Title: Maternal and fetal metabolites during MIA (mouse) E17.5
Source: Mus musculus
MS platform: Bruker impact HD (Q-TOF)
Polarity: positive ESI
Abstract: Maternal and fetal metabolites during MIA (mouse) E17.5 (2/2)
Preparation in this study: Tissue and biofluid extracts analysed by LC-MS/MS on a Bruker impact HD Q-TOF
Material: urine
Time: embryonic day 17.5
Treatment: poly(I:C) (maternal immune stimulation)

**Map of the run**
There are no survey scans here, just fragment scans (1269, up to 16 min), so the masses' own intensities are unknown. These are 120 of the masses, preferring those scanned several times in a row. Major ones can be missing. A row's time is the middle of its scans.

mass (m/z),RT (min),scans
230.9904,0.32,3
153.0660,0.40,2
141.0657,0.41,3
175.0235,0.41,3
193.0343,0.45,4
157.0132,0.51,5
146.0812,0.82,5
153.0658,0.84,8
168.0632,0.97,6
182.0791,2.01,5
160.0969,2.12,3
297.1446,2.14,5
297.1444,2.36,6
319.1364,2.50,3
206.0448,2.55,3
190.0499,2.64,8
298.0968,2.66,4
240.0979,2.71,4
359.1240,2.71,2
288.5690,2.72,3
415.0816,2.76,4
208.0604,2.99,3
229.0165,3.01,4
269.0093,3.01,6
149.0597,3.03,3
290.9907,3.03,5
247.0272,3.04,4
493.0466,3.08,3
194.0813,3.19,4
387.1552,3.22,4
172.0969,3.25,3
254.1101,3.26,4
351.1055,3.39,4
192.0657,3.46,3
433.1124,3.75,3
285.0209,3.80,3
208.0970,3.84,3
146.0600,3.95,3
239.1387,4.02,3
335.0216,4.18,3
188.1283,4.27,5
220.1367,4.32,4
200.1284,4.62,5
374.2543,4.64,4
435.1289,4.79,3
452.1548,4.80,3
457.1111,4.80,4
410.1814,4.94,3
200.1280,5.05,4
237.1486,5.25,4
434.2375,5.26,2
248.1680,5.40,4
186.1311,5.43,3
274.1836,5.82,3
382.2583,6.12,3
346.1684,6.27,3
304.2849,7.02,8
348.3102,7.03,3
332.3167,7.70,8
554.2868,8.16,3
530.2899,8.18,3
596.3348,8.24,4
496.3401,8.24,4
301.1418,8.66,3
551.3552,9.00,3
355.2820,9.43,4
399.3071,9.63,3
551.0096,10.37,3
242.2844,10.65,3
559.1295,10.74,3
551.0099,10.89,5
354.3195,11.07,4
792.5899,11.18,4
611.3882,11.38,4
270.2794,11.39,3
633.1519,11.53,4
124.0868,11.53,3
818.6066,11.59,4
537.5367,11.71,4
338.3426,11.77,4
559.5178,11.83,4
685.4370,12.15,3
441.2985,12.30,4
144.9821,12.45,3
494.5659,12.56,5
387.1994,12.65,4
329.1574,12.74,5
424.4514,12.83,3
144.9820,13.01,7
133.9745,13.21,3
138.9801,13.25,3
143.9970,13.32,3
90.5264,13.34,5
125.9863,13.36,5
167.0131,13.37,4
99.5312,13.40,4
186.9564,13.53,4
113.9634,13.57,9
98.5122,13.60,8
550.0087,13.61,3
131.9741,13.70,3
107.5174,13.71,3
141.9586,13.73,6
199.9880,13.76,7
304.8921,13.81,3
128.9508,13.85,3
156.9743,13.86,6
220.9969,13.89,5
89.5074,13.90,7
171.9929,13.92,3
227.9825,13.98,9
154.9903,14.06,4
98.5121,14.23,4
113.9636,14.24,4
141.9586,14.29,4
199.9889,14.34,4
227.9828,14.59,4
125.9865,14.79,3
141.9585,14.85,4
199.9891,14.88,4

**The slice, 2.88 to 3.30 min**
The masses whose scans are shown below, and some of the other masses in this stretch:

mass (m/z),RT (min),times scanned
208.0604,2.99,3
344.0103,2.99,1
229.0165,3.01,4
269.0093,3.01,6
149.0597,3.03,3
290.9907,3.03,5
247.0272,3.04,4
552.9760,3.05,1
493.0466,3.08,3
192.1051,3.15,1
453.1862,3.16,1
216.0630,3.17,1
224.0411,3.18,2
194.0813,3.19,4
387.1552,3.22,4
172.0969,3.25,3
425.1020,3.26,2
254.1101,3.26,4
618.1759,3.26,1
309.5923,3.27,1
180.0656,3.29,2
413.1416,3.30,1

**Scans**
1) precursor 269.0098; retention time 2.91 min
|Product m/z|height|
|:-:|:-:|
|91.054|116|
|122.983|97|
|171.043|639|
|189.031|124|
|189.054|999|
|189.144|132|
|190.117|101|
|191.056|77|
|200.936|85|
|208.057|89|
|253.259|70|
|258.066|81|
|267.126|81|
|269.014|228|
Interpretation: Best ion formula, uncertain: C9H10NaO6S+. A better scan would help confirm this. (p = 0.81).
Fragment ions: 189.054: C9H10NaO3+ loss of SO3; 171.043: C9H8NaO2+ loss of H2O4S; 91.054: C7H7+

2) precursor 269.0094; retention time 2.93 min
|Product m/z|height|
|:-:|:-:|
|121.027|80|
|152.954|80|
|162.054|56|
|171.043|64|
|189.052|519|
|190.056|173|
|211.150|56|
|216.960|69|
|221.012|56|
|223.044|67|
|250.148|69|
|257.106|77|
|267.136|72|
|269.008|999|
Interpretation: Best ion formula, uncertain: C9H10NaO6S+. A better scan would help confirm this.

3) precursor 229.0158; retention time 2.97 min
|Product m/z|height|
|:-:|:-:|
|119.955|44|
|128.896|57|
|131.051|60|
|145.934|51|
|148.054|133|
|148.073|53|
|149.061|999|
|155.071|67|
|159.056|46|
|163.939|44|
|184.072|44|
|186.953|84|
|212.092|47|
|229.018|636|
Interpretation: Best ion formula, uncertain: C9H9O5S+. Another ion of the same compound would help confirm this. (p = 0.77).
Fragment ions: 229.018: C9H9O5S+ (precursor); 149.061: C9H9O2+ loss of SO3

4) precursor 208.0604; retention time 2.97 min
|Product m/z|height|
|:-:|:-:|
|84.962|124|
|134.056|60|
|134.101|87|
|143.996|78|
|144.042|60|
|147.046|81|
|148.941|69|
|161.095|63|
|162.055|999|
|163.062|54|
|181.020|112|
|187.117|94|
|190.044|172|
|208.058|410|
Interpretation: Likely formula C10H9NO4 ([M+H]+, ion C10H10NO4+). A better scan would help confirm this. (p = 0.81).
Fragment ions: 208.058: C10H10NO4+ (precursor); 162.055: C9H8NO2+ loss of CH2O2

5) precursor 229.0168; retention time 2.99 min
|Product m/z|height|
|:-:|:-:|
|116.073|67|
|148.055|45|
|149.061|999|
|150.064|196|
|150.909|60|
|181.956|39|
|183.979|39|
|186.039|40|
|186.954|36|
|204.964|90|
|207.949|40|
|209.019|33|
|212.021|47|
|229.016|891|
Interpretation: [M+H-H2O]+ of C9H10O6S; a weak lead is 3-(3-Hydroxyphenyl)propionic acid sulfate, O=C(O)CCc1cccc(OS(=O)(=O)O)c1 or something close to it. Another ion of the same compound would help confirm this. (p = 0.52).
Fragment ions: 229.016: C9H9O5S+ (precursor); 149.061: C9H9O2+ loss of SO3

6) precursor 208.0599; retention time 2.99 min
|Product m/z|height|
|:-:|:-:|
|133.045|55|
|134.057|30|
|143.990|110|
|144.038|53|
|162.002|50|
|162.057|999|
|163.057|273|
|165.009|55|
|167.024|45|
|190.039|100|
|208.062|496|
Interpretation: The ion is C10H10NO4+. A better scan would help confirm this.

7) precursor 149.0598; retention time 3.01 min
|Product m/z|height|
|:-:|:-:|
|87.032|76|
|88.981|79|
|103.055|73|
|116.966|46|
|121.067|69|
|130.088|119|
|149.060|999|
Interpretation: Best ion formula, uncertain: C9H9O2+. A better scan would help confirm this.

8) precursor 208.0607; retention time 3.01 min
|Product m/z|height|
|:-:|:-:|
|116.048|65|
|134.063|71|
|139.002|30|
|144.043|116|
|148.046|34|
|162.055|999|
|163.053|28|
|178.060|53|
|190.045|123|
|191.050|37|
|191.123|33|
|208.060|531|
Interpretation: Likely formula C10H9NO4 ([M+H]+, ion C10H10NO4+). (p = 0.96). Likely class: Indoles and derivatives.
Fragment ions: 208.060: C10H10NO4+ (precursor); 162.055: C9H8NO2+ loss of CH2O2
Ranked candidates for C10H9NO4 [M+H]+: 2-(7-hydroxy-2-oxo-1,3-dihydroindol-3-yl)acetic acid, O=C(O)CC1C(=O)Nc2c(O)cccc21 14%; 2-(6-hydroxy-2-oxo-1,3-dihydroindol-3-yl)acetic acid, O=C(O)CC1C(=O)Nc2cc(O)ccc21 5%; 2-(5-hydroxy-2-oxo-1,3-dihydroindol-3-yl)acetic acid, O=C(O)CC1C(=O)Nc2ccc(O)cc21 (in silico) 3%; none of these 78%

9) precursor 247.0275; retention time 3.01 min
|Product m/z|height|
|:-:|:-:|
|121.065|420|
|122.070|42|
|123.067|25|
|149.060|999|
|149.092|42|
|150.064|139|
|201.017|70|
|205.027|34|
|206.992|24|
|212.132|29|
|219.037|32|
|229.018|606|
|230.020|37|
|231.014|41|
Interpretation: Appears at about the same time as scan 5, and the two masses fit one molecule, C9H10O6S, as [M+H-H2O]+ there and [M+H]+ here. The ion is then C9H11O6S+.
Fragment ions: 229.018: C9H9O5S+ loss of H2O; 149.060: C9H9O2+ loss of H2O4S; 121.065: C8H9O+

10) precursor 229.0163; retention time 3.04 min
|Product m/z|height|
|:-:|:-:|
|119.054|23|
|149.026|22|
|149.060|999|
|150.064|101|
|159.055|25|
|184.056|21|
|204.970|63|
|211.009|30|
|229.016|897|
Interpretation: [M+H-H2O]+ of C9H10O6S; a weak lead is 3-(3-Hydroxyphenyl)propionic acid sulfate, O=C(O)CCc1cccc(OS(=O)(=O)O)c1 or something close to it. Another ion of the same compound would help confirm this. (p = 0.53).
Fragment ions: 229.016: C9H9O5S+ (precursor); 149.060: C9H9O2+ loss of SO3

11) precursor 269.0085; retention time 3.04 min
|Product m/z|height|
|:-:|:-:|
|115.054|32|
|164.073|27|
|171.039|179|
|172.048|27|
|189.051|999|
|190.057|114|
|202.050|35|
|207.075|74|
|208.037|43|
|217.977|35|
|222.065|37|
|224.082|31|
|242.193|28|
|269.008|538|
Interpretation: Best ion formula, uncertain: C9H10NaO6S+. A better scan would help confirm this. (p = 0.89).
Fragment ions: 269.008: C9H10NaO6S+ (precursor); 189.051: C9H10NaO3+ loss of SO3

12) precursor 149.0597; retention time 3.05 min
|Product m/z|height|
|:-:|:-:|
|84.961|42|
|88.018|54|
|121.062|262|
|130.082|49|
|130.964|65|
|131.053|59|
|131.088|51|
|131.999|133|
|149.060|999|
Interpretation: Best ion formula, uncertain: C9H9O2+. A better scan would help confirm this.

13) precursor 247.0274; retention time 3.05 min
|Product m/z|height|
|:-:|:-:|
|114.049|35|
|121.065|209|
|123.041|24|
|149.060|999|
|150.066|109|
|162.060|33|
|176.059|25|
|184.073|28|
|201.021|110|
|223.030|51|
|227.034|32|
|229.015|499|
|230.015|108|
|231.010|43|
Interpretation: Elutes with scan 5, and together they fit one molecule, C9H10O6S, as [M+H-H2O]+ there and [M+H]+ here. The ion is then C9H11O6S+.
Fragment ions: 229.015: C9H9O5S+ loss of H2O; 201.021: C8H9O4S+ loss of CH2O2; 149.060: C9H9O2+ loss of H2O4S; 121.065: C8H9O+

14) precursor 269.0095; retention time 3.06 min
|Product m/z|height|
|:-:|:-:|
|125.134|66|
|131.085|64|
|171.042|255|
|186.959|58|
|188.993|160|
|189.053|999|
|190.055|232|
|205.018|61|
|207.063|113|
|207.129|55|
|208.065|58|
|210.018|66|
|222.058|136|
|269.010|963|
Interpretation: Best ion formula, uncertain: C9H10NaO6S+. A better scan would help confirm this. (p = 0.88).
Fragment ions: 269.010: C9H10NaO6S+ (precursor); 205.018: C7H9O5S+ loss of C2HNaO; 189.053: C9H10NaO3+ loss of SO3; 171.042: C9H8NaO2+ loss of H2O4S

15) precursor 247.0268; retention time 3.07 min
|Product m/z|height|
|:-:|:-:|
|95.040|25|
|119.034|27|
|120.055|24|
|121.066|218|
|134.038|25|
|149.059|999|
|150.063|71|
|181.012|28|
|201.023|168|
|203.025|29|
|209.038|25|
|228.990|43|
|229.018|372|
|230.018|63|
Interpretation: Appears at about the same time as scan 5, and the two masses fit one molecule, C9H10O6S, as [M+H-H2O]+ there and [M+H]+ here. Likely 3-(3-Hydroxyphenyl)propionic acid sulfate, O=C(O)CCc1cccc(OS(=O)(=O)O)c1 (C9H10O6S, [M+H]+). (p = 0.75).
Fragment ions: 229.018: C9H9O5S+ loss of H2O; 149.059: C9H9O2+ (piece *c1cccc(CCC(=O)O)c1); 121.066: C8H9O+
Ranked candidates for C9H10O6S [M+H]+: 3-(3-Hydroxyphenyl)propionic acid sulfate, O=C(O)CCc1cccc(OS(=O)(=O)O)c1 75%; none of these 25%

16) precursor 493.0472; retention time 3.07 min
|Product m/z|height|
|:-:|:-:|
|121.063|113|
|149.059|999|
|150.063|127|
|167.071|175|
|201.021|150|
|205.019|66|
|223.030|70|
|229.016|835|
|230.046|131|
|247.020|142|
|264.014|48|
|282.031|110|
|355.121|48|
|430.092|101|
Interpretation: Appears at about the same time as scan 15, and together they fit one molecule, C9H10O6S, as [M+H]+ there and [2M+H]+ here. That would make the ion C18H21O12S2+.
Fragment ions: 229.016: C9H9O5S+; 201.021: C8H9O4S+; 167.071: C9H11O3+; 149.059: C9H9O2+

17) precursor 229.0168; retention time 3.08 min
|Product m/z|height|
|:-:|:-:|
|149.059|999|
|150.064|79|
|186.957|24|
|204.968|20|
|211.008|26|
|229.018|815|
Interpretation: Appears at about the same time as scan 15, and the two masses fit one molecule, C9H10O6S, as [M+H]+ there and [M+H-H2O]+ here. The ion is then C9H9O5S+.
Fragment ions: 229.018: C9H9O5S+ (precursor); 149.059: C9H9O2+ loss of SO3

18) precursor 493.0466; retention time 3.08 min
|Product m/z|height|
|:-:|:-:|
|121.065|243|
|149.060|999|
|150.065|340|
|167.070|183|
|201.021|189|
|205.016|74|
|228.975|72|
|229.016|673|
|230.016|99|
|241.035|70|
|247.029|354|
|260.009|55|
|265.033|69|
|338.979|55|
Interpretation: Elutes with scan 15, and the two masses fit one molecule, C9H10O6S, as [M+H]+ there and [2M+H]+ here. The ion is then C18H21O12S2+.
Fragment ions: 338.979: C13H7O9S+; 205.016: C7H9O5S+; 201.021: C8H9O4S+; 167.070: C9H11O3+; 149.060: C9H9O2+; 121.065: C8H9O+

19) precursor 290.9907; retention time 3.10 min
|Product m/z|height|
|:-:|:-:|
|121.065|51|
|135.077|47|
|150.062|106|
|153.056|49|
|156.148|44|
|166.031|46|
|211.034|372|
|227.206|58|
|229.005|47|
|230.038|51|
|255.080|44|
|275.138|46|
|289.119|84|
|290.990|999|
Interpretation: Comes out with scan 15, and the two masses fit one molecule, C9H10O6S, as [M+H]+ there and [M+2Na-H]+ here. Going by this scan only: Precursor loses SO3 to 211.034.

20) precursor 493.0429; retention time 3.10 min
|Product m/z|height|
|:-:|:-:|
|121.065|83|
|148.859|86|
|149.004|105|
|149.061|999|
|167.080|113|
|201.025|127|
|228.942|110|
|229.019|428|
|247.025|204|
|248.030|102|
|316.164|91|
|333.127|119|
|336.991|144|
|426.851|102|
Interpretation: Comes out with scan 15, and the two masses fit one molecule, C9H10O6S, as [M+H]+ there and [2M+H]+ here. That would make the ion C18H21O12S2+.
Fragment ions: 336.991: C7H13O11S2+; 149.061: C9H9O2+; 149.004: C8H5OS+; 121.065: C8H9O+

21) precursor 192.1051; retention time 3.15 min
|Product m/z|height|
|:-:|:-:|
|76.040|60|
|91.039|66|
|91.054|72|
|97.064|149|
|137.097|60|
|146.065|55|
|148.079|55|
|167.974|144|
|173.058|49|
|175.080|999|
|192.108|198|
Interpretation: The ion is C8H18NO2S+. (p = 0.91).
Fragment ions: 175.080: C8H15O2S+ loss of NH3; 148.079: C6H14NOS+ loss of C2H4O; 97.064: C6H9O+; 91.054: C7H7+; 76.040: C2H6NO2+

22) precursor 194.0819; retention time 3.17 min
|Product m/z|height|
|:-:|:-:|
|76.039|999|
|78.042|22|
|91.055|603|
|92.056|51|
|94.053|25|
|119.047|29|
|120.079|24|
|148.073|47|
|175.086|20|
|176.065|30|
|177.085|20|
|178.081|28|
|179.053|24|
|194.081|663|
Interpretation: Best ion formula, uncertain: C10H12NO3+. A better scan would help confirm this. (p = 0.85).
Fragment ions: 194.081: C10H12NO3+ (precursor); 91.055: C7H7+; 76.039: C2H6NO2+

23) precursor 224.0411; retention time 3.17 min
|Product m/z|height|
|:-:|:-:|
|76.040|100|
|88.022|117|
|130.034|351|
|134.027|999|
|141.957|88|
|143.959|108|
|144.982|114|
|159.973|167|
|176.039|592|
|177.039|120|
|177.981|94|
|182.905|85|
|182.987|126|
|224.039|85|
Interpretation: Best ion formula, uncertain: C7H14NO3S2+. (p = 0.79).
Fragment ions: 224.039: C7H14NO3S2+ (precursor); 176.039: C6H10NO3S+ loss of CH4S; 134.027: C4H8NO2S+ loss of C3H6OS; 88.022: C3H6NS+; 76.040: C2H6NO2+

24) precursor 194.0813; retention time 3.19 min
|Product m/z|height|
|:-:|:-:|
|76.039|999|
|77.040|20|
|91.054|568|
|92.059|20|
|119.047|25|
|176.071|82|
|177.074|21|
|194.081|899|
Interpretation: Putatively Phenylacetylglycine (C10H11NO3, [M+H]+): O=C(O)CNC(=O)Cc1ccccc1.
Fragment ions: 194.081: C10H12NO3+ (precursor); 176.071: C10H10NO2+ loss of H2O; 91.054: C7H7+ benzyl/tropylium; 76.039: C2H6NO2+

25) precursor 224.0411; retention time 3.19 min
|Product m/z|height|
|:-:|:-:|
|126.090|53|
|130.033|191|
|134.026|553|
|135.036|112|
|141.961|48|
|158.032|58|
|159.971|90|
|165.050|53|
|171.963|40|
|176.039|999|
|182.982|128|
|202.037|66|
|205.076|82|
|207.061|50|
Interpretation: Likely formula C7H13NO3S2 ([M+H]+, ion C7H14NO3S2+). (p = 0.81).
Fragment ions: 176.039: C6H10NO3S+ loss of CH4S; 134.026: C4H8NO2S+ loss of C3H6OS; 130.033: C5H8NOS+ loss of C2H6O2S

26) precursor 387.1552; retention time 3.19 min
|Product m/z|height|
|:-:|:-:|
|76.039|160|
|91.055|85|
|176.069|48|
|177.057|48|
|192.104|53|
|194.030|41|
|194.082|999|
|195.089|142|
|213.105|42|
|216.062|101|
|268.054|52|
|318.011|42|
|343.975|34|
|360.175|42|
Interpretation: Elutes with scan 24, and the two masses fit one molecule, C10H11NO3, as [M+H]+ there and [2M+H]+ here. So this ion is probably C20H23N2O6+.
Fragment ions: 194.082: C10H12NO3+; 91.055: C7H7+; 76.039: C2H6NO2+

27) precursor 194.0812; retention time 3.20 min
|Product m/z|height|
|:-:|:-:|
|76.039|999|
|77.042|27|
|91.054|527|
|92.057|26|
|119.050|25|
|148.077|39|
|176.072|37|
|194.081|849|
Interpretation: Phenylacetylglycine, C10H11NO3, [M+H]+, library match (level 2). SMILES O=C(O)CNC(=O)Cc1ccccc1. Belongs to Organic acids and derivatives > Carboxylic acids and derivatives.
Fragment ions: 194.081: C10H12NO3+ (precursor); 176.072: C10H10NO2+ loss of H2O; 91.054: C7H7+ benzyl/tropylium; 76.039: C2H6NO2+

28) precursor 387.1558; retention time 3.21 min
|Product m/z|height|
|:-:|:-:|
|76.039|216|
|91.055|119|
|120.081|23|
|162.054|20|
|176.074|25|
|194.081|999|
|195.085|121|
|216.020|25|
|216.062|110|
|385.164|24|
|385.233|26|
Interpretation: Appears at about the same time as scan 24, and together they fit one molecule, C10H11NO3, as [M+H]+ there and [2M+H]+ here. That would make the ion C20H23N2O6+.
Fragment ions: 194.081: C10H12NO3+; 91.055: C7H7+; 76.039: C2H6NO2+

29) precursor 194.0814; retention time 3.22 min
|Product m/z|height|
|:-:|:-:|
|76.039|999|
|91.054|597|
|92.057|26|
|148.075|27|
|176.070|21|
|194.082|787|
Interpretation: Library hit: Phenylacetylglycine; C10H11NO3; [M+H]+; O=C(O)CNC(=O)Cc1ccccc1.
Fragment ions: 194.082: C10H12NO3+ (precursor); 176.070: C10H10NO2+ loss of H2O; 91.054: C7H7+ benzyl/tropylium; 76.039: C2H6NO2+

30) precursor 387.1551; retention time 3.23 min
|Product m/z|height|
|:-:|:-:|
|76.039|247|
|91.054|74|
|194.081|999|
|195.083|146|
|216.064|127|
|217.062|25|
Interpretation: Elutes with scan 24, and the two masses fit one molecule, C10H11NO3, as [M+H]+ there and [2M+H]+ here. So this ion is probably C20H23N2O6+.
Fragment ions: 216.064: C12H10NO3+; 194.081: C10H12NO3+; 91.054: C7H7+; 76.039: C2H6NO2+

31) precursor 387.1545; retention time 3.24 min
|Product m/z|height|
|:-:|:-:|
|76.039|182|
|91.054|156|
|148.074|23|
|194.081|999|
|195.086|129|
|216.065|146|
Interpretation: Comes out with scan 24, and together they fit one molecule, C10H11NO3, as [M+H]+ there and [2M+H]+ here. That would make the ion C20H23N2O6+.
Fragment ions: 216.065: C12H10NO3+; 194.081: C10H12NO3+; 91.054: C7H7+; 76.039: C2H6NO2+

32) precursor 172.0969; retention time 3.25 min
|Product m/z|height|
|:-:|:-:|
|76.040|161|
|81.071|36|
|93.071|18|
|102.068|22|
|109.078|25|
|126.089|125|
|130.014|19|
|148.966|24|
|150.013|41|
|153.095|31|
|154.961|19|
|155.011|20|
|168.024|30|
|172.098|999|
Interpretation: Likely formula C8H13NO3 ([M+H]+, ion C8H14NO3+).

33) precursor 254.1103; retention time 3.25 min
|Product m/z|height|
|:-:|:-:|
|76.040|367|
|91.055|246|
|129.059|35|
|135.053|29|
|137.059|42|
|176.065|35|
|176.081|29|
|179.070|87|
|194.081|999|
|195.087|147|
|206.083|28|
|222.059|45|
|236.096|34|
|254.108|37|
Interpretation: Unknown.

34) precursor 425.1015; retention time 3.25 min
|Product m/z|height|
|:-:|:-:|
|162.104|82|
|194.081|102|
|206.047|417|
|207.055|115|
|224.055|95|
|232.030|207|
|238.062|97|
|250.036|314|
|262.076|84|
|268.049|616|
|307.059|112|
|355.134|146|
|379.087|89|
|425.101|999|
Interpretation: Candidate ion formulas, none certain: C18H21N2O8S+ 0.24.

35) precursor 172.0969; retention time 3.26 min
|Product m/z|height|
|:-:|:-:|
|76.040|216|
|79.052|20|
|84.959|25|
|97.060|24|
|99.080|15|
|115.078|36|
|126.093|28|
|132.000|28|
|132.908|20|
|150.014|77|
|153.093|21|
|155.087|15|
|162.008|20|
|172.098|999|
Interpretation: Likely formula C8H13NO3 ([M+H]+, ion C8H14NO3+).

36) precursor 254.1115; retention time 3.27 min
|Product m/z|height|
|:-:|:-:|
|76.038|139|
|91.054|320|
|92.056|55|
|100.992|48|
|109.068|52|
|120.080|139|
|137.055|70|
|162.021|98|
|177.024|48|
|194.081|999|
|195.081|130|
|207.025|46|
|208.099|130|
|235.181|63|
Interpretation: Unknown.

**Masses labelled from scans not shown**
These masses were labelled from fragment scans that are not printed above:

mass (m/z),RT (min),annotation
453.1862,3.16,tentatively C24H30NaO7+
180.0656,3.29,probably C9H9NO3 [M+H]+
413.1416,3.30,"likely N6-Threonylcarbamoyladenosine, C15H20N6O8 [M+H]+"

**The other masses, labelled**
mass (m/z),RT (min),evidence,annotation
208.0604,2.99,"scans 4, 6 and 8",probably C10H9NO4 [M+H]+
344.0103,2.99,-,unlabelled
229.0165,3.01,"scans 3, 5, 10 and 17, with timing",probably [M+H-H2O]+ of the molecule that gives 247.0272 (likely 3-(3-Hydroxyphenyl)propionic acid sulfate)
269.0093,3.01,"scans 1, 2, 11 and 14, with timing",probably [M+Na]+ of the molecule that gives 247.0272 (likely 3-(3-Hydroxyphenyl)propionic acid sulfate)
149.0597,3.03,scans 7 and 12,tentatively C9H9O2+
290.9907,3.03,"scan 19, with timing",probably [M+2Na-H]+ of the molecule that gives 247.0272 (likely 3-(3-Hydroxyphenyl)propionic acid sulfate)
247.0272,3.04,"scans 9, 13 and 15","likely 3-(3-Hydroxyphenyl)propionic acid sulfate, C9H10O6S [M+H]+"
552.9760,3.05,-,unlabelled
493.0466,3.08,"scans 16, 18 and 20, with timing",probably [2M+H]+ of the molecule that gives 247.0272 (likely 3-(3-Hydroxyphenyl)propionic acid sulfate)
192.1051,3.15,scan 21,C8H18NO2S+
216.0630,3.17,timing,probably [M+Na]+ of the molecule that gives 194.0813 (putatively Phenylacetylglycine)
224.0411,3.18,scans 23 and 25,probably C7H13NO3S2 [M+H]+
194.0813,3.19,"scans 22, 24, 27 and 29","putatively Phenylacetylglycine, C10H11NO3 [M+H]+"
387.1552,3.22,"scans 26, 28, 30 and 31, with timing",probably [2M+H]+ of the molecule that gives 194.0813 (putatively Phenylacetylglycine)
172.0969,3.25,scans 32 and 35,probably C8H13NO3 [M+H]+
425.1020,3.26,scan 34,unlabelled
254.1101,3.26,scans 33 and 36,unlabelled
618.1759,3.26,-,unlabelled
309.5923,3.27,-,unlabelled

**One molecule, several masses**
- At 3.04 min, 5 masses probably come from one molecule, likely 3-(3-Hydroxyphenyl)propionic acid sulfate (C9H10O6S): 247.0272 [M+H]+, 269.0093 [M+Na]+, 229.0165 [M+H-H2O]+, 290.9907 [M+2Na-H]+ and 493.0466 [2M+H]+.
- At 3.19 min, 3 masses probably come from one molecule, putatively Phenylacetylglycine (C10H11NO3): 194.0813 [M+H]+, 216.0630 [M+Na]+ and 387.1552 [2M+H]+.